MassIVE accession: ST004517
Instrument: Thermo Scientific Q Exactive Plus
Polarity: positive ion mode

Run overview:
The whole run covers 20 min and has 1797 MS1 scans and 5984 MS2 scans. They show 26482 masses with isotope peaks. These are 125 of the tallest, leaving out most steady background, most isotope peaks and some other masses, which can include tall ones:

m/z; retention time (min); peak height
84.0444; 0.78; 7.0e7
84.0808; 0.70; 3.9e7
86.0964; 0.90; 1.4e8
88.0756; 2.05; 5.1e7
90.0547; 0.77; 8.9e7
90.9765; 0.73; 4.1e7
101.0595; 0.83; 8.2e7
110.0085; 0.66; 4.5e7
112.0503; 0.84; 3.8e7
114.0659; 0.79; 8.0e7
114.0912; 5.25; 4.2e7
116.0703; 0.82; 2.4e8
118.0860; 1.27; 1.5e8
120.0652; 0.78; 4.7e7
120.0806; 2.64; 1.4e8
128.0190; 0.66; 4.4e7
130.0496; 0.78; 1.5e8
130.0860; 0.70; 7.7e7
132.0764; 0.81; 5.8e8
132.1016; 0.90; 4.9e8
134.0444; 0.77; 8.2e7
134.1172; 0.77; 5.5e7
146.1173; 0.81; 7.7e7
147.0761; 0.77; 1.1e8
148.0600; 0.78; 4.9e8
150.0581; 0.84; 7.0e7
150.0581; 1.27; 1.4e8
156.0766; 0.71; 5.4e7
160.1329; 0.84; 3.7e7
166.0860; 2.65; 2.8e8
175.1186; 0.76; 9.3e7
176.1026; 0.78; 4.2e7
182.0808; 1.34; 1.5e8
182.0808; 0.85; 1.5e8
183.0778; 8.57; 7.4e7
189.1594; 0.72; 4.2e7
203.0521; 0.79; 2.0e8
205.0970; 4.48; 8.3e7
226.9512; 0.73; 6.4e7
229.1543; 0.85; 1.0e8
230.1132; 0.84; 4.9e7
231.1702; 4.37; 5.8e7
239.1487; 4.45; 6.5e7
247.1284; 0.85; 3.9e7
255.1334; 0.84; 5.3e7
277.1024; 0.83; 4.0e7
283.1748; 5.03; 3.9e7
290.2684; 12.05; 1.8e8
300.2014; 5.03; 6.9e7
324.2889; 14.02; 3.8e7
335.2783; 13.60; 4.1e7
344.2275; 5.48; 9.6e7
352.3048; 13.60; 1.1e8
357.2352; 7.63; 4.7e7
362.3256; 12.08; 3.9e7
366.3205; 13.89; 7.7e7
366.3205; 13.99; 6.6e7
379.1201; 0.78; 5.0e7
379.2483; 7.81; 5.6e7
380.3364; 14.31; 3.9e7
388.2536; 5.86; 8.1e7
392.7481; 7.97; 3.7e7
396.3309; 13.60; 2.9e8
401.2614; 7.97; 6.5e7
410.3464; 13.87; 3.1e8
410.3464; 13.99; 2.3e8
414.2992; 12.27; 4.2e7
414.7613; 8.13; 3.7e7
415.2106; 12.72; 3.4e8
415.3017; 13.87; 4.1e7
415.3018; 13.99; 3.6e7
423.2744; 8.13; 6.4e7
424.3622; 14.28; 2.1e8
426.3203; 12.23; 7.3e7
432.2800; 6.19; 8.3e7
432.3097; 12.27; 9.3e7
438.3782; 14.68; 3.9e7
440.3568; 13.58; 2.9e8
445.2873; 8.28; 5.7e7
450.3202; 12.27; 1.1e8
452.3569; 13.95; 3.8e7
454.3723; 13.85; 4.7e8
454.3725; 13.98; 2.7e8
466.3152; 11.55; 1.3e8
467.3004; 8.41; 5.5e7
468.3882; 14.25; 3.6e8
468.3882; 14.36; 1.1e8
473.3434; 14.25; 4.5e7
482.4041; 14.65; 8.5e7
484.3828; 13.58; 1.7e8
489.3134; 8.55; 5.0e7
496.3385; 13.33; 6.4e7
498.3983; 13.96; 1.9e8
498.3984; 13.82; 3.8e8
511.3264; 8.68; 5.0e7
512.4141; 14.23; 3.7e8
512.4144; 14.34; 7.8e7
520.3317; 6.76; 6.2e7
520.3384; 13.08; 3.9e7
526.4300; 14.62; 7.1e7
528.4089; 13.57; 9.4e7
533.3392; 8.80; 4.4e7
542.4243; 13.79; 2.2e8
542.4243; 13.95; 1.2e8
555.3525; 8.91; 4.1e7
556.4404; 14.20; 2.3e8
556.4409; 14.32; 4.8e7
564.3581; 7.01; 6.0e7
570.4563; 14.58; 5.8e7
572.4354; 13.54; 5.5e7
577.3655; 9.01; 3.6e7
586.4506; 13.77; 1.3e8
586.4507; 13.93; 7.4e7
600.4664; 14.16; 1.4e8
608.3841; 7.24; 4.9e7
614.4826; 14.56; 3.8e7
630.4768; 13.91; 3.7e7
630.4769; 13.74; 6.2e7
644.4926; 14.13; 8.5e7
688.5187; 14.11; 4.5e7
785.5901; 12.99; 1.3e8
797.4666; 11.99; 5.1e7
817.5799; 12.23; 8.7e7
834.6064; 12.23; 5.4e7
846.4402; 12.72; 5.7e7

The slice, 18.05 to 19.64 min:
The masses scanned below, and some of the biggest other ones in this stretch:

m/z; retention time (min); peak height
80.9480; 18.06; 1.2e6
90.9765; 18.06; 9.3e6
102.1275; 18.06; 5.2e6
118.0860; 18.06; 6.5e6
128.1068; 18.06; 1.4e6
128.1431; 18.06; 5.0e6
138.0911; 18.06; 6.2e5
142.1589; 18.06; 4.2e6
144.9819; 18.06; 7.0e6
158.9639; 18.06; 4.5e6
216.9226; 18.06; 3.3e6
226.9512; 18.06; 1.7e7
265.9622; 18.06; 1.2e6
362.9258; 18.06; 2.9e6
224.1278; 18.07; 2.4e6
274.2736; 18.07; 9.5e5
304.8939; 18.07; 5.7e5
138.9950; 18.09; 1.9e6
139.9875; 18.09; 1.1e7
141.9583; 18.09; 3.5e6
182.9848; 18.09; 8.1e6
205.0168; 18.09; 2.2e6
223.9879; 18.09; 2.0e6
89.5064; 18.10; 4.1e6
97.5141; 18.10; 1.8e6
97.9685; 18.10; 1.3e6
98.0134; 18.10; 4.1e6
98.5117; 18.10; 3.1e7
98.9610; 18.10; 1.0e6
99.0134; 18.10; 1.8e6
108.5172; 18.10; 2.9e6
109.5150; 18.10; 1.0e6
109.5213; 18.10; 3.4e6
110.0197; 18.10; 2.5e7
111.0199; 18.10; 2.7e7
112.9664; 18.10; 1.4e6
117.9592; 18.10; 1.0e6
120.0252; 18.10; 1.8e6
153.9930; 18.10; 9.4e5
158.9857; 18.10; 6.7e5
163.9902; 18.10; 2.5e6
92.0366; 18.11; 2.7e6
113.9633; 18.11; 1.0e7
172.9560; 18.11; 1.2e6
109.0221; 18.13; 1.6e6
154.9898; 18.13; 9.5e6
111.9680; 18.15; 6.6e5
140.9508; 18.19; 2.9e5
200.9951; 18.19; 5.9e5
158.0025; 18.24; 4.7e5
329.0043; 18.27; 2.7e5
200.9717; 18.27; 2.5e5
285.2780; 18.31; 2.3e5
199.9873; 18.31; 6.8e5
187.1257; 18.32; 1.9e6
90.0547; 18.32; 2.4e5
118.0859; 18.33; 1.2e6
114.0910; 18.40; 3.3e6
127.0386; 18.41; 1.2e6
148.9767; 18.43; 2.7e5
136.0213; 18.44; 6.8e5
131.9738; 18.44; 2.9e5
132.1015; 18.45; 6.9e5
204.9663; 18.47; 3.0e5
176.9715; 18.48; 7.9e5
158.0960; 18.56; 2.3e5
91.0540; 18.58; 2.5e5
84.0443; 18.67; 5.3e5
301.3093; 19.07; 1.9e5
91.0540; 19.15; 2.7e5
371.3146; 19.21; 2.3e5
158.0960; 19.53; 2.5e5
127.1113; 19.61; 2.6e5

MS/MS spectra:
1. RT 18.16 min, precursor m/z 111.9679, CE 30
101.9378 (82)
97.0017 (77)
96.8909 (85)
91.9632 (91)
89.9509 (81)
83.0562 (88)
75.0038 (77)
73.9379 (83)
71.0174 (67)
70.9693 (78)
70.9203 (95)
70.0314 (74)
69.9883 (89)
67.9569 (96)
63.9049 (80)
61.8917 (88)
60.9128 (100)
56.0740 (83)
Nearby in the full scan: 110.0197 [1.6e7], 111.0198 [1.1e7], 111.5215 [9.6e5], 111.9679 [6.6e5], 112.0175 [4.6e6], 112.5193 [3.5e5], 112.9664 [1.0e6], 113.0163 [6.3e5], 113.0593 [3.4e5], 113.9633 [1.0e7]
Reads as inorganic or metal-containing ion. The spectrum may be mixed.

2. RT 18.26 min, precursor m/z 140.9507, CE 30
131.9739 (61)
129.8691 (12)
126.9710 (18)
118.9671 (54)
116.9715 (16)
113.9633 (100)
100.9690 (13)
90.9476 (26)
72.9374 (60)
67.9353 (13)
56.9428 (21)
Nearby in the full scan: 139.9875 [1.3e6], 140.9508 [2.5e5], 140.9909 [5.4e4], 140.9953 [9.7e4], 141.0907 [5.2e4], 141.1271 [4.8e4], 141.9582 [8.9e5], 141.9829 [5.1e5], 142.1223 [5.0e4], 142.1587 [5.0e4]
Reads as inorganic or metal-containing ion. The spectrum may be mixed.

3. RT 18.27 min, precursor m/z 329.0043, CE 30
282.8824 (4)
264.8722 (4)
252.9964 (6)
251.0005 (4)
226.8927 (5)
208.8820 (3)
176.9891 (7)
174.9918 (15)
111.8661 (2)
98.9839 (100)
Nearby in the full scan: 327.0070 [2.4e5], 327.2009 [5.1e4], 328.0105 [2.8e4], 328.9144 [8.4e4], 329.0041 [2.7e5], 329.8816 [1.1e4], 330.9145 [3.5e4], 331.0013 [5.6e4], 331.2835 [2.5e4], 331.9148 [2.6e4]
Tentative composition C9H19Cl3O4P+. What was isolated is the M+2 isotope of that ion.

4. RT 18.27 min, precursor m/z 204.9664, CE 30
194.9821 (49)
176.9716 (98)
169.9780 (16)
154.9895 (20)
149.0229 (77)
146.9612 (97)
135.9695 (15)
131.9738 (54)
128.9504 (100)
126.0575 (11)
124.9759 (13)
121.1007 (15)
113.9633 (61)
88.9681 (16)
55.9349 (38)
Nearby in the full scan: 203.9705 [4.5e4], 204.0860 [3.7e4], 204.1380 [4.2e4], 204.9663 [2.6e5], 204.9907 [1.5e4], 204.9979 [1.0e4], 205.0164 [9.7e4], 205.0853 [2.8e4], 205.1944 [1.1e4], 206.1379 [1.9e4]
Reads as inorganic or metal-containing ion.

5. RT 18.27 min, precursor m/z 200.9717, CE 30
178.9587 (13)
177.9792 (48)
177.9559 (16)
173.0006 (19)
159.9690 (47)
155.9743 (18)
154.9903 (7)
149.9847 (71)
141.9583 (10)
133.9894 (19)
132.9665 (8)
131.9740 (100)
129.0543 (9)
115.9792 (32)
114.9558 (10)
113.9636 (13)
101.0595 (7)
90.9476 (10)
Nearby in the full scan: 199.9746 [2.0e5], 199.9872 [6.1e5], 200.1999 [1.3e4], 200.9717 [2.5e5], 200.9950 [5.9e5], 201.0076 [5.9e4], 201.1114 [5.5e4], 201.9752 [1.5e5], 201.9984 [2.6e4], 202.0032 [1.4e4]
Reads as inorganic or metal-containing ion. The spectrum may be mixed.

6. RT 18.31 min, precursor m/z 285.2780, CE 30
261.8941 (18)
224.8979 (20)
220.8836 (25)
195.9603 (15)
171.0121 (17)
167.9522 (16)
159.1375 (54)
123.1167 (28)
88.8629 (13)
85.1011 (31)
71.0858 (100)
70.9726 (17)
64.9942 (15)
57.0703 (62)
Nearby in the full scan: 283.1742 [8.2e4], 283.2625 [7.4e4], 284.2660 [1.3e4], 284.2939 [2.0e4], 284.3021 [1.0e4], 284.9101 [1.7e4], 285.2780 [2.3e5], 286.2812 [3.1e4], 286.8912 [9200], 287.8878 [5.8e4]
Tentative composition C18H37O2+. The call may need more than this one scan.
Fragment ions:
  57.0703 C4H9+
  71.0858 C5H11+
  85.1011 C6H13+
  123.1167 C9H15+
  159.1375 C9H19O2+

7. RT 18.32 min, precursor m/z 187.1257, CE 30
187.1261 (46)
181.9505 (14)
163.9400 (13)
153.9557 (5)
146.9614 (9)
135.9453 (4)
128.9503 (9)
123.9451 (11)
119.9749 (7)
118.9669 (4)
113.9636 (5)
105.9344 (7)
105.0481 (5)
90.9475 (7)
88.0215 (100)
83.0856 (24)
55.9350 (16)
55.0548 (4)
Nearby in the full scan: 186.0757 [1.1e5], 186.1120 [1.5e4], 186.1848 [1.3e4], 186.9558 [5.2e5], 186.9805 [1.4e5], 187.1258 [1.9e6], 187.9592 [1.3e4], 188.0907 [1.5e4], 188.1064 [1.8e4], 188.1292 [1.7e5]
Tentatively 3-cyclohexyl-1,1-dimethylthiourea, CN(C)C(=S)NC1CCCCC1 or a related isomer (C9H18N2S, [M+H]+).
Fragment ions:
  83.0856 C6H11+
  88.0215 C3H6NS+ loss of C6H13N
  105.0481 C3H9N2S+ loss of C6H10
  187.1261 precursor
Possible structures for C9H18N2S [M+H]+ (probability):
  3-cyclohexyl-1,1-dimethylthiourea, CN(C)C(=S)NC1CCCCC1 0.34
  something else 0.66

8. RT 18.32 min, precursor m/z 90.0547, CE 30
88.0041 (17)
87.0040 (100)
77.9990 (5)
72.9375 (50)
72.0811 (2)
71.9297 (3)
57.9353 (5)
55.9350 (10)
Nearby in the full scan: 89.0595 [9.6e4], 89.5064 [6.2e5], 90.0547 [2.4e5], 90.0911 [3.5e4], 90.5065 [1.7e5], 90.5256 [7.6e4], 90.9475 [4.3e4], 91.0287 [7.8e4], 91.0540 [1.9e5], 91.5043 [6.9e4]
Ion formula C3H8NO2+; adduct and structure open. Much of the strong signal is not assigned to this ion. The spectrum may be mixed.

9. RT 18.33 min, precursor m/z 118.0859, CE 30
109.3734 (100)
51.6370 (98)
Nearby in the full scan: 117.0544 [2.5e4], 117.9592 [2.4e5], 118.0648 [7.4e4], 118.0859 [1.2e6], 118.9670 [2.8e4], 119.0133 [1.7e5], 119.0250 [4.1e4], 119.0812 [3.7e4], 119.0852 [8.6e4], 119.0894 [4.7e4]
Ion formula C5H12NO2+; adduct and structure open. A better scan would help confirm this. Much of the strong signal is not assigned to this ion.

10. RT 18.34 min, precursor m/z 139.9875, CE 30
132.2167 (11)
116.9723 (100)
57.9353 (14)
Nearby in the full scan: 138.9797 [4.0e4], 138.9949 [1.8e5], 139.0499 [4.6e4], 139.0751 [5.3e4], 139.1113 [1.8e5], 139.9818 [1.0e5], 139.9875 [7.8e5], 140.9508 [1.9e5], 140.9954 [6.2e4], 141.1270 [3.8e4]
Reads as inorganic or metal-containing ion. A better scan would help confirm this.

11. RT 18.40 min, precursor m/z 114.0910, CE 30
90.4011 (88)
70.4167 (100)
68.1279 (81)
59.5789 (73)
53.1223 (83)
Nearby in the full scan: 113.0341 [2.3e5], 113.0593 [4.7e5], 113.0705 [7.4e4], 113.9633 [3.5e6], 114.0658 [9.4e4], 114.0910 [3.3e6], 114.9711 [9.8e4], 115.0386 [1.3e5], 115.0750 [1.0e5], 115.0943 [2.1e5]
Tentative composition C6H12NO+. Another ion of the same compound would help confirm this. Much of the strong signal is not assigned to this ion. The spectrum may be mixed.

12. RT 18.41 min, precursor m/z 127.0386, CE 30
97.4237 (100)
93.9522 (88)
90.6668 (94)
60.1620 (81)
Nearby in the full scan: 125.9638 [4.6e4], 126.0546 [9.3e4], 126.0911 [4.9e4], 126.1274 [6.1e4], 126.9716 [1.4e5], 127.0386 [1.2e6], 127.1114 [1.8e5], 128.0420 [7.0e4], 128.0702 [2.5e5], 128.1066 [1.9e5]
Tentative composition C6H7O3+. Another ion of the same compound would help confirm this. Much of the strong signal is not assigned to this ion.

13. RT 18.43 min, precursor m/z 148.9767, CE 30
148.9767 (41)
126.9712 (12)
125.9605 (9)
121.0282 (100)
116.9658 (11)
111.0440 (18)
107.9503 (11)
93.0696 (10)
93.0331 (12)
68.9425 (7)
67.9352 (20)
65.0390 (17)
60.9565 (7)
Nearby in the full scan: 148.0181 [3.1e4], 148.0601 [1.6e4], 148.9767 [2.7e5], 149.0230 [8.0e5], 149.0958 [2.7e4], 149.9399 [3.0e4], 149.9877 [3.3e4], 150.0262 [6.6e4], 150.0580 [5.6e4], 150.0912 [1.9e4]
Reads as inorganic or metal-containing ion. A better scan would help confirm this. The spectrum may be mixed.

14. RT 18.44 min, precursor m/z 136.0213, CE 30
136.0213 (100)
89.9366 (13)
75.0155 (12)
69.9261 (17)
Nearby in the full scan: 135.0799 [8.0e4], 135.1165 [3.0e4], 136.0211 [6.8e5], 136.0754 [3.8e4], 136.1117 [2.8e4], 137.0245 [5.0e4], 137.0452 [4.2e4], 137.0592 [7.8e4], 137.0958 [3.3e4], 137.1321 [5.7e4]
Tentative composition C7H6NS+.

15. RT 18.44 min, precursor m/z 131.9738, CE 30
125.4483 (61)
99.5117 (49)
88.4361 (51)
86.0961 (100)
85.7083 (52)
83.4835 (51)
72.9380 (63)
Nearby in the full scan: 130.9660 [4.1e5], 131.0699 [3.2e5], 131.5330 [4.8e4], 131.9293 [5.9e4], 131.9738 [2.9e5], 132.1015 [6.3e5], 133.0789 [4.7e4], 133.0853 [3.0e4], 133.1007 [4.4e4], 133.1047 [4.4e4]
Reads as inorganic or metal-containing ion. A better scan would help confirm this. The spectrum may be mixed.

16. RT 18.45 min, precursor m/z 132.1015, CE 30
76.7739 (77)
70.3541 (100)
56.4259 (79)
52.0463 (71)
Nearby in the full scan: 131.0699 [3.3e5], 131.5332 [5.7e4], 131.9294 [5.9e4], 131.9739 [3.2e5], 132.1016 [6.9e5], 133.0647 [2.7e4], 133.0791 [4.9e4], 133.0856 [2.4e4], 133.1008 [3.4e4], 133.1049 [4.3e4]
Tentative composition C6H14NO2+. A better scan would help confirm this. Much of the strong signal is not assigned to this ion.

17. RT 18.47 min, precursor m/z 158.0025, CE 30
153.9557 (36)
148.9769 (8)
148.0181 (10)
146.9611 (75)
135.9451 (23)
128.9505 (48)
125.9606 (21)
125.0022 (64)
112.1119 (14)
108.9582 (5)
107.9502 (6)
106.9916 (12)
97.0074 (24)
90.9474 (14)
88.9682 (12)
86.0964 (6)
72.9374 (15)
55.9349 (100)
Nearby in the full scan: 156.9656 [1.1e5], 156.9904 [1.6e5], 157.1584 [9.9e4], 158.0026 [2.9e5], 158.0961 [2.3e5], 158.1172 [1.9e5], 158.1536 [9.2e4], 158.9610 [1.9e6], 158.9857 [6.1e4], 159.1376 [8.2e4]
Reads as inorganic or metal-containing ion. The spectrum may be mixed.

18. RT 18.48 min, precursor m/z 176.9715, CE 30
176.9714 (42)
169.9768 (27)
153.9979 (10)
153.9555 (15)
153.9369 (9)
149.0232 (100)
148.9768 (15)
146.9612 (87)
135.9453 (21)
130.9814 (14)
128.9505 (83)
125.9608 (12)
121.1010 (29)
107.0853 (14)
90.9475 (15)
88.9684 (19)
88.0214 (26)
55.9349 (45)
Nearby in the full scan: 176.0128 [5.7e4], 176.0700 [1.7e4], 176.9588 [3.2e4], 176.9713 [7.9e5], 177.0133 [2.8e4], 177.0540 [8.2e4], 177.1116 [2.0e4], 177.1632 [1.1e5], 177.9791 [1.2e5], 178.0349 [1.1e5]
Reads as inorganic or metal-containing ion.

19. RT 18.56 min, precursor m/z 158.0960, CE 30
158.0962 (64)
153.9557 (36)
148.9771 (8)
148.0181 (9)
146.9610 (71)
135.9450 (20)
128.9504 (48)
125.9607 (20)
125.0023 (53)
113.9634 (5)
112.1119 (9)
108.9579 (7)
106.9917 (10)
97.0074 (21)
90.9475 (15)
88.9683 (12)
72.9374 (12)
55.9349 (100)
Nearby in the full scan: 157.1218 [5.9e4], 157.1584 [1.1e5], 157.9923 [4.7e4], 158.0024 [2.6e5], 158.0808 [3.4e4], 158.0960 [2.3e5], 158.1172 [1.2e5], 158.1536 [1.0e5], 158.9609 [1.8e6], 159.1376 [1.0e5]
Tentative composition C11H12N+. May be an in-source fragment. Much of the strong signal is not assigned to this ion. The spectrum may be mixed.

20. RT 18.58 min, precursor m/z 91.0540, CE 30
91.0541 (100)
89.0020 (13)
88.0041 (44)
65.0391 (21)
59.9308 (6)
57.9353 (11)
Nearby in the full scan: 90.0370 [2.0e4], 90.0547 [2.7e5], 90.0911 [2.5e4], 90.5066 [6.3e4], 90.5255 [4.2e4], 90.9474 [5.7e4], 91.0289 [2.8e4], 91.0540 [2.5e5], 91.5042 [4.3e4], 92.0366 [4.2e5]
Tentative composition C7H7+. The spectrum may be mixed.

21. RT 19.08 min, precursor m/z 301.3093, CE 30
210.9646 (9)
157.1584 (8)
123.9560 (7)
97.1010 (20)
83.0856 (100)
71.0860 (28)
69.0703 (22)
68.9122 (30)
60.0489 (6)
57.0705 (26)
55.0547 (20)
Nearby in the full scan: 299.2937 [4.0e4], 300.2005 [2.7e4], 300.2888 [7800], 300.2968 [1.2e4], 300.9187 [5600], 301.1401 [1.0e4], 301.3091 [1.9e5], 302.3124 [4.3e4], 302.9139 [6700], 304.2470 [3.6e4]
Tentative composition C19H41O2+.
Fragment ions:
  55.0547 C4H7+
  57.0705 C4H9+
  69.0703 C5H9+
  71.0860 C5H11+
  83.0856 C6H11+
  97.1010 C7H13+
  157.1584 C10H21O+
Possible structures for C19H40O2 [M+H]+ (probability):
  nonadecane-1,10-diol, CCCCCCCCCC(O)CCCCCCCCCO 0.06
  nonadecane-1,12-diol, CCCCCCCC(O)CCCCCCCCCCCO 0.05
  10-nonoxydecan-1-ol, CCCCCCCCCOCCCCCCCCCCO 0.03
  something else 0.86

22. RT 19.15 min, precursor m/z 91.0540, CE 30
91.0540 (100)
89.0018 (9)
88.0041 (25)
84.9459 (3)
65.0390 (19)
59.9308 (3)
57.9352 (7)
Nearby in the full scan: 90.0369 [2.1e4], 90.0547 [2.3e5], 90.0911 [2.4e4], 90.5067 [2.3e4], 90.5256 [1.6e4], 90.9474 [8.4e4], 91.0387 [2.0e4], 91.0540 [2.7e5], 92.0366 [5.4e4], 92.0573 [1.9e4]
Tentative composition C7H7+.

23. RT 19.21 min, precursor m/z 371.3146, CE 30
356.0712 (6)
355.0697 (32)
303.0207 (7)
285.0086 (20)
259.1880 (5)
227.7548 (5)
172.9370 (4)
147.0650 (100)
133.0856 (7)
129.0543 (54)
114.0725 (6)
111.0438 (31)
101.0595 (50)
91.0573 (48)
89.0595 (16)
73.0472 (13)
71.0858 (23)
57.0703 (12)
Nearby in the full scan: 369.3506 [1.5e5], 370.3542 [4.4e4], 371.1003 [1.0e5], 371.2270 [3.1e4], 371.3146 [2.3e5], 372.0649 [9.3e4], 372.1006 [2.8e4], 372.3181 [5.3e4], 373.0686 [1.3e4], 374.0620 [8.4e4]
Tentatively Di(2-ethylhexyl) adipate, CCCCC(CC)COC(=O)CCCCC(=O)OCC(CC)CCCC (C22H42O4, [M+H]+). Likely class: Fatty Acyls.
Fragment ions:
  57.0703 C4H9+
  71.0858 C5H11+
  101.0595 C5H9O2+
  111.0438 C6H7O2+
  129.0543 C6H9O3+
  147.0650 C6H11O4+
Possible structures for C22H42O4 [M+H]+ (probability):
  Di(2-ethylhexyl) adipate, CCCCC(CC)COC(=O)CCCCC(=O)OCC(CC)CCCC 0.62
  Dioctyl adipate, CCCCCCCCOC(=O)CCCCC(=O)OCCCCCCCC 0.07
  something else 0.31

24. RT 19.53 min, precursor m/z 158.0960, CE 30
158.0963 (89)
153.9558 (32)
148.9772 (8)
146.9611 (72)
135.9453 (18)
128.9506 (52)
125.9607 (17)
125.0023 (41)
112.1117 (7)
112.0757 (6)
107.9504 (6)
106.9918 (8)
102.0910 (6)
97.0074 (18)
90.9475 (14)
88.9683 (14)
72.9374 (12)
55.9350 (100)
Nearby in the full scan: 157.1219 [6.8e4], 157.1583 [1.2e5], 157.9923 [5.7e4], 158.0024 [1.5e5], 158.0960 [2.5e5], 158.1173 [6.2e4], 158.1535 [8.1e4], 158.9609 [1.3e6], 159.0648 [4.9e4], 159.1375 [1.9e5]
No confident formula. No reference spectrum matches. The spectrum may be mixed.

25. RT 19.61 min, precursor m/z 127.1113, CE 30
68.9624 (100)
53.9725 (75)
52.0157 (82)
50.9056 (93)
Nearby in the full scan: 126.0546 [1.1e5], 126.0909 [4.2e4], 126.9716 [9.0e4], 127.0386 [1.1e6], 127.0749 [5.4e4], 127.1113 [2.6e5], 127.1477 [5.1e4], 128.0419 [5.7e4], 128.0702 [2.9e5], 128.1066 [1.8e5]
Tentative composition C8H15O+. Much of the strong signal is not assigned to this ion. The spectrum may be mixed.

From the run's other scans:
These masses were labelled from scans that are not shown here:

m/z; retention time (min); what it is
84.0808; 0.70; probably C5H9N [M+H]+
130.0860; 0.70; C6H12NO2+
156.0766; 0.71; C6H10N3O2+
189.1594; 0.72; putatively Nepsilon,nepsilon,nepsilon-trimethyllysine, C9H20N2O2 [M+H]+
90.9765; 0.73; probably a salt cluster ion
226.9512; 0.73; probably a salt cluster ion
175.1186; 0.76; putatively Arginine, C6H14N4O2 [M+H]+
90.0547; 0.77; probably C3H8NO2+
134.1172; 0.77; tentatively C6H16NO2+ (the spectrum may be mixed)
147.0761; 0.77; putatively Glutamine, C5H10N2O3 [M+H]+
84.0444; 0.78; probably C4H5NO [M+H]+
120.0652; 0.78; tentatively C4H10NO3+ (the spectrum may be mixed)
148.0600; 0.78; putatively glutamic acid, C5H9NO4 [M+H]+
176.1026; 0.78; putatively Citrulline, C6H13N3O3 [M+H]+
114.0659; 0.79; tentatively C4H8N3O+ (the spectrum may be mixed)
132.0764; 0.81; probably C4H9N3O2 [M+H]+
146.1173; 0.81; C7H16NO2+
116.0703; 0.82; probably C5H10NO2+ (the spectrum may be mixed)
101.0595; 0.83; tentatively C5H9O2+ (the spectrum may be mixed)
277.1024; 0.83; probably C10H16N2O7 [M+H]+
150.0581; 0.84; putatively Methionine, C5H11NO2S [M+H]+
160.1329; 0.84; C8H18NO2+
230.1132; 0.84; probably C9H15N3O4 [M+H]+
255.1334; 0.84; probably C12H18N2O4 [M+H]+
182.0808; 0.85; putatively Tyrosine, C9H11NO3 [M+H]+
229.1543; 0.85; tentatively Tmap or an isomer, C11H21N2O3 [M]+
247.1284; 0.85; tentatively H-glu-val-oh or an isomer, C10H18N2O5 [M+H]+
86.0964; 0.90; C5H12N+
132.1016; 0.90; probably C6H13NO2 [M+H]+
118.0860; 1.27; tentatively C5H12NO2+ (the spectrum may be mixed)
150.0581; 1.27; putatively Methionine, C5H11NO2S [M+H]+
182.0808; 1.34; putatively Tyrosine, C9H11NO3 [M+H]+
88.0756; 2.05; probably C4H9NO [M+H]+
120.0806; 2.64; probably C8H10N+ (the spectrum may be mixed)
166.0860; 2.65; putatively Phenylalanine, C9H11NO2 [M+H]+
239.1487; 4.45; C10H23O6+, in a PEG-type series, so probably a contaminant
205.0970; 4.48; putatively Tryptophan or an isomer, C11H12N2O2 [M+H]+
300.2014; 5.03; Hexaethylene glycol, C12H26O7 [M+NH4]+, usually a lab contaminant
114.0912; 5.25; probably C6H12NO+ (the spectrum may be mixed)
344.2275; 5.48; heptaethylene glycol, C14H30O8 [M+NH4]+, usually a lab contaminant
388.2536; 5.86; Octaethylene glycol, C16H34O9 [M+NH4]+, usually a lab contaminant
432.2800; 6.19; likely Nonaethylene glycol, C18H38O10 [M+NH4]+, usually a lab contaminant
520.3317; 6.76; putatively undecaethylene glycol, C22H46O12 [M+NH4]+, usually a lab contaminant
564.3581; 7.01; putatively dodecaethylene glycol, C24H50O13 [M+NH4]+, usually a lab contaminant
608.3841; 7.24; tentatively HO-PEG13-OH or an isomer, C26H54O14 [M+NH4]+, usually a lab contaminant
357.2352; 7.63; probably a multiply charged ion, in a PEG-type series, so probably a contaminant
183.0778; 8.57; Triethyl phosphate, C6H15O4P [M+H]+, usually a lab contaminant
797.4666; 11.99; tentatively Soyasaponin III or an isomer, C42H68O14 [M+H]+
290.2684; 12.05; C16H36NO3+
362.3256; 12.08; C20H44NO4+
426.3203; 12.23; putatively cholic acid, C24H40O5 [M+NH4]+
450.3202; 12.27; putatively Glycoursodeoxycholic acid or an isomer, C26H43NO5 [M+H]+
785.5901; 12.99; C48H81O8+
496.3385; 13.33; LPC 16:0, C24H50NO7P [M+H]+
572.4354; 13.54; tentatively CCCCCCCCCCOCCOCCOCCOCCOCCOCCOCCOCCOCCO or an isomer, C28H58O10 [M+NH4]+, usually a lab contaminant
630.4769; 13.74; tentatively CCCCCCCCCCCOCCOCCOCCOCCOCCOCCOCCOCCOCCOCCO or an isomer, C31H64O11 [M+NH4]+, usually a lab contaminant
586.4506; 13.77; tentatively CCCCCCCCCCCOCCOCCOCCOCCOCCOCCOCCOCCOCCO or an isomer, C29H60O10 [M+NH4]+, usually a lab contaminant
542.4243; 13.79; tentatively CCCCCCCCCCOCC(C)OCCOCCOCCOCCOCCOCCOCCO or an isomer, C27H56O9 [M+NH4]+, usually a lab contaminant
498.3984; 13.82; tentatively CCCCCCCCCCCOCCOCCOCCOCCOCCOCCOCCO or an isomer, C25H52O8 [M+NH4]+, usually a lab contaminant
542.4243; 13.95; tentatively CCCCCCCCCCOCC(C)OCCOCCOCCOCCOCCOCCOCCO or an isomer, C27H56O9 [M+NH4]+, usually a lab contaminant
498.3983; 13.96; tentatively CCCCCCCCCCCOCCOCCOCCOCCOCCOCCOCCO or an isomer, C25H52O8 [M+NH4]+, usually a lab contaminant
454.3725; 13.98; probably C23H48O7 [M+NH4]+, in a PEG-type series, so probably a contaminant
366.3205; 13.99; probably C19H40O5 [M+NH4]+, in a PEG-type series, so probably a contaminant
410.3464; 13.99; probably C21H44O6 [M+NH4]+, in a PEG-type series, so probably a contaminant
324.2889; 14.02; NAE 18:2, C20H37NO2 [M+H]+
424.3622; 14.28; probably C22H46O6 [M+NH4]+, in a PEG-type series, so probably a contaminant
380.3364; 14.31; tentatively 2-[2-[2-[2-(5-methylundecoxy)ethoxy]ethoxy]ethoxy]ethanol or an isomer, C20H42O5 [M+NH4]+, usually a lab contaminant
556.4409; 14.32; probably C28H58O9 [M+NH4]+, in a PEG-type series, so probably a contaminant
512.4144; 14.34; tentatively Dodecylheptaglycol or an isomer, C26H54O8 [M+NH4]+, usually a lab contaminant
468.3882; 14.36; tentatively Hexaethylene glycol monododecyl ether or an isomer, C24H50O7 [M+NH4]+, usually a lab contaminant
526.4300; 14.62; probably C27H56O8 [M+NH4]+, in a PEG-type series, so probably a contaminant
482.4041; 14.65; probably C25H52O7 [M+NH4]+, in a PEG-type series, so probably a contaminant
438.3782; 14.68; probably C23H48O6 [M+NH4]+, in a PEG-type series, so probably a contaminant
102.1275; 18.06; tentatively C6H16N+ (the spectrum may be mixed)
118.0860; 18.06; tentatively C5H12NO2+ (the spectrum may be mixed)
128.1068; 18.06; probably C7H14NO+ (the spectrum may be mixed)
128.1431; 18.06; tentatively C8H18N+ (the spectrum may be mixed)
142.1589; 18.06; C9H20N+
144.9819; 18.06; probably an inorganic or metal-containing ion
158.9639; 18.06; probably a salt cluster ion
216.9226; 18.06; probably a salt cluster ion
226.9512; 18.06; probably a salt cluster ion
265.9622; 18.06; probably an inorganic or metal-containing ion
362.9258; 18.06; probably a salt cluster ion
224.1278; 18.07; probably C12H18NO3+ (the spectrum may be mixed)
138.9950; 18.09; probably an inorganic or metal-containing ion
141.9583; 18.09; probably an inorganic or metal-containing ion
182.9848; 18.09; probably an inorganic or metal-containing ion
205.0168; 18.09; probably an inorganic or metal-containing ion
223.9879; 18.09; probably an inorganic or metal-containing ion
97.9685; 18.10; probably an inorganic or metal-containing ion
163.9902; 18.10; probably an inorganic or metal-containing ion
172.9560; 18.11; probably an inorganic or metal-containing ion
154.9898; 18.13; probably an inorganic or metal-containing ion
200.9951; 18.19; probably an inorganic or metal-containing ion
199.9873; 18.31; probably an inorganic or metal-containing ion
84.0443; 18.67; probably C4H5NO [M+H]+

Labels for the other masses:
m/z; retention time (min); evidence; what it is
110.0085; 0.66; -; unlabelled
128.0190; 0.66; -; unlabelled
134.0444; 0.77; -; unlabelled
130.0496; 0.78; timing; probably [M+H-NH3]+ of the molecule that gives 147.0761 (putatively Glutamine)
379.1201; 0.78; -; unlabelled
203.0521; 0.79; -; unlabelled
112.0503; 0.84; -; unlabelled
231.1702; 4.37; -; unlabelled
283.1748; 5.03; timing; probably [M+H]+ of the molecule that gives 300.2014 (Hexaethylene glycol), usually a lab contaminant
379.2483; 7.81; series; likely a PEG-type polymer or detergent, one of a series 44.026 Da apart in neutral mass
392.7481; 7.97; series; likely a PEG-type polymer or detergent, one of a series 44.026 Da apart in neutral mass
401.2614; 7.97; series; likely a PEG-type polymer or detergent, one of a series 44.026 Da apart in neutral mass
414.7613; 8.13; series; likely a PEG-type polymer or detergent, one of a series 44.026 Da apart in neutral mass
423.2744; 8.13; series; likely a PEG-type polymer or detergent, one of a series 44.026 Da apart in neutral mass
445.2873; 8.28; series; likely a PEG-type polymer or detergent, one of a series 44.026 Da apart in neutral mass
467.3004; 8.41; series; likely a PEG-type polymer or detergent, one of a series 44.026 Da apart in neutral mass
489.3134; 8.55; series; likely a PEG-type polymer or detergent, one of a series 44.026 Da apart in neutral mass
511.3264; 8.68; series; likely a PEG-type polymer or detergent, one of a series 44.026 Da apart in neutral mass
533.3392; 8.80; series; likely a PEG-type polymer or detergent, one of a series 44.026 Da apart in neutral mass
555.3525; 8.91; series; likely a PEG-type polymer or detergent, one of a series 44.026 Da apart in neutral mass
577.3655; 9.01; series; likely a PEG-type polymer or detergent, one of a series 44.026 Da apart in neutral mass
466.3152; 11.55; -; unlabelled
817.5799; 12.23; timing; probably [2M+H]+ of the molecule that gives 426.3203 (putatively cholic acid)
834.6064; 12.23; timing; probably [2M+NH4]+ of the molecule that gives 426.3203 (putatively cholic acid)
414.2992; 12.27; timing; probably [M+H-2H2O]+ of the molecule that gives 450.3202 (putatively Glycoursodeoxycholic acid or an isomer)
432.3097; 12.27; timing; probably [M+H-H2O]+ of the molecule that gives 450.3202 (putatively Glycoursodeoxycholic acid or an isomer)
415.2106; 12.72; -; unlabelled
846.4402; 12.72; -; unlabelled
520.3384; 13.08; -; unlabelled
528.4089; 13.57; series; likely a PEG-type polymer or detergent, one of a series 44.026 Da apart in neutral mass
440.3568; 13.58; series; likely a PEG-type polymer or detergent, one of a series 44.026 Da apart in neutral mass
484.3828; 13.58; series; likely a PEG-type polymer or detergent, one of a series 44.026 Da apart in neutral mass
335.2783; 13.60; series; likely a PEG-type polymer or detergent, one of a series 44.026 Da apart in neutral mass
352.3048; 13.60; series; likely a PEG-type polymer or detergent, one of a series 44.026 Da apart in neutral mass
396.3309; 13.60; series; likely a PEG-type polymer or detergent, one of a series 44.026 Da apart in neutral mass
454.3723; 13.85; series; likely a PEG-type polymer or detergent, one of a series 44.026 Da apart in neutral mass
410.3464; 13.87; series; likely a PEG-type polymer or detergent, one of a series 44.026 Da apart in neutral mass
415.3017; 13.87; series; likely a PEG-type polymer or detergent, one of a series 44.026 Da apart in neutral mass
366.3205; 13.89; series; likely a PEG-type polymer or detergent, one of a series 44.026 Da apart in neutral mass
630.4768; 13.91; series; likely a PEG-type polymer or detergent, one of a series 44.026 Da apart in neutral mass
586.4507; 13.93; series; likely a PEG-type polymer or detergent, one of a series 44.026 Da apart in neutral mass
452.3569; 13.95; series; likely a PEG-type polymer or detergent, one of a series 44.026 Da apart in neutral mass
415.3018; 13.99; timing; probably [M+Na]+ of the molecule that gives 410.3464 (C21H44O6), in a PEG-type series, so probably a contaminant
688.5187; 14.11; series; likely a PEG-type polymer or detergent, one of a series 44.026 Da apart in neutral mass
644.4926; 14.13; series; likely a PEG-type polymer or detergent, one of a series 44.026 Da apart in neutral mass
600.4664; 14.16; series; likely a PEG-type polymer or detergent, one of a series 44.026 Da apart in neutral mass
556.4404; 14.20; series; likely a PEG-type polymer or detergent, one of a series 44.026 Da apart in neutral mass
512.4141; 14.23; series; likely a PEG-type polymer or detergent, one of a series 44.026 Da apart in neutral mass
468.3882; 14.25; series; likely a PEG-type polymer or detergent, one of a series 44.026 Da apart in neutral mass
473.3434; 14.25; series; likely a PEG-type polymer or detergent, one of a series 44.026 Da apart in neutral mass
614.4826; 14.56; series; likely a PEG-type polymer or detergent, one of a series 44.026 Da apart in neutral mass
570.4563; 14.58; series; likely a PEG-type polymer or detergent, one of a series 44.026 Da apart in neutral mass
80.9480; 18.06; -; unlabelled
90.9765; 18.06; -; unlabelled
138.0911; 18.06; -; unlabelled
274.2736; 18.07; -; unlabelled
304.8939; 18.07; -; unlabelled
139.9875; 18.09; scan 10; probably an inorganic or metal-containing ion
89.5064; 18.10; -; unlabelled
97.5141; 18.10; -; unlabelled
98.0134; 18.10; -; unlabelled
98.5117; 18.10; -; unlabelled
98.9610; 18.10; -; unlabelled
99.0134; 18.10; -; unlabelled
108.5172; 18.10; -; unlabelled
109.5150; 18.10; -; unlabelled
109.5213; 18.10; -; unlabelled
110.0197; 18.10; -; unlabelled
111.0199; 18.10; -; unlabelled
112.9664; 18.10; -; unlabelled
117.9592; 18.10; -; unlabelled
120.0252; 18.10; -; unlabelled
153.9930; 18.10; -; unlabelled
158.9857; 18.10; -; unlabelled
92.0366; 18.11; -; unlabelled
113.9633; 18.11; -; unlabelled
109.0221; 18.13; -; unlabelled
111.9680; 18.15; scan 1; probably an inorganic or metal-containing ion
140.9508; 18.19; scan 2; probably an inorganic or metal-containing ion
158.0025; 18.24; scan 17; probably an inorganic or metal-containing ion
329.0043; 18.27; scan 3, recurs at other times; perhaps an isotope peak of C9H19Cl3O4P+ (perhaps background, or a peak's tail)
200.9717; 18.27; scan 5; probably an inorganic or metal-containing ion
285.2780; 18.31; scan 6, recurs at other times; tentatively C18H37O2+ (perhaps background, or a peak's tail)
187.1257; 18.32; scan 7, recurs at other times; tentatively 3-cyclohexyl-1,1-dimethylthiourea or an isomer, C9H18N2S [M+H]+ (perhaps background, or a peak's tail)
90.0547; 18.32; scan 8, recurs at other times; probably C3H8NO2+ (the spectrum may be mixed) (perhaps background, or a peak's tail)
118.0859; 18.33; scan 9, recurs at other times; probably C5H12NO2+ (the spectrum may be mixed) (perhaps background, or a peak's tail)
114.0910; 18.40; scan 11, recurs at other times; tentatively C6H12NO+ (the spectrum may be mixed) (perhaps background, or a peak's tail)
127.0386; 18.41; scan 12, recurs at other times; tentatively C6H7O3+ (the spectrum may be mixed) (perhaps background, or a peak's tail)
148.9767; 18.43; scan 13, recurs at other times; probably an inorganic or metal-containing ion (perhaps background, or a peak's tail)
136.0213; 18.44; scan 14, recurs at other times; tentatively C7H6NS+ (perhaps background, or a peak's tail)
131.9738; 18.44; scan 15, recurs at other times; probably an inorganic or metal-containing ion (perhaps background, or a peak's tail)
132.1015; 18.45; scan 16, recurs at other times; tentatively C6H14NO2+ (the spectrum may be mixed) (perhaps background, or a peak's tail)
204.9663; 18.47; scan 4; probably an inorganic or metal-containing ion
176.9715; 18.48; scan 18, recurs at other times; probably an inorganic or metal-containing ion (perhaps background, or a peak's tail)
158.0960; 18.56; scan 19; tentatively C11H12N+ (the spectrum may be mixed)
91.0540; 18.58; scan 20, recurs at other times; tentatively C7H7+ (the spectrum may be mixed) (perhaps background, or a peak's tail)
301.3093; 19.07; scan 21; tentatively C19H41O2+
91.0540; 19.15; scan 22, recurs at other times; tentatively C7H7+ (perhaps background, or a peak's tail)
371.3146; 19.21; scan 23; tentatively Di(2-ethylhexyl) adipate, C22H42O4 [M+H]+, usually a lab contaminant
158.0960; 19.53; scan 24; unlabelled
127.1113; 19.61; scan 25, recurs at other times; tentatively C8H15O+ (the spectrum may be mixed) (perhaps background, or a peak's tail)

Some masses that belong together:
- At 0.77 min, 2 masses probably come from one molecule, putatively Glutamine (C5H10N2O3): 147.0761 [M+H]+ and 130.0496 [M+H-NH3]+.
- At 5.03 min, 2 masses probably come from one molecule, Hexaethylene glycol (C12H26O7), usually a lab contaminant: 300.2014 [M+NH4]+ and 283.1748 [M+H]+.
- At 12.23 min, 3 masses probably come from one molecule, putatively cholic acid (C24H40O5): 426.3203 [M+NH4]+, 817.5799 [2M+H]+ and 834.6064 [2M+NH4]+.
- At 12.27 min, 3 masses probably come from one molecule, putatively Glycoursodeoxycholic acid or an isomer (C26H43NO5): 450.3202 [M+H]+, 432.3097 [M+H-H2O]+ and 414.2992 [M+H-2H2O]+.
- At 13.99 min, 2 masses probably come from one molecule, C21H44O6, in a PEG-type series, so probably a contaminant: 410.3464 [M+NH4]+ and 415.3018 [M+Na]+.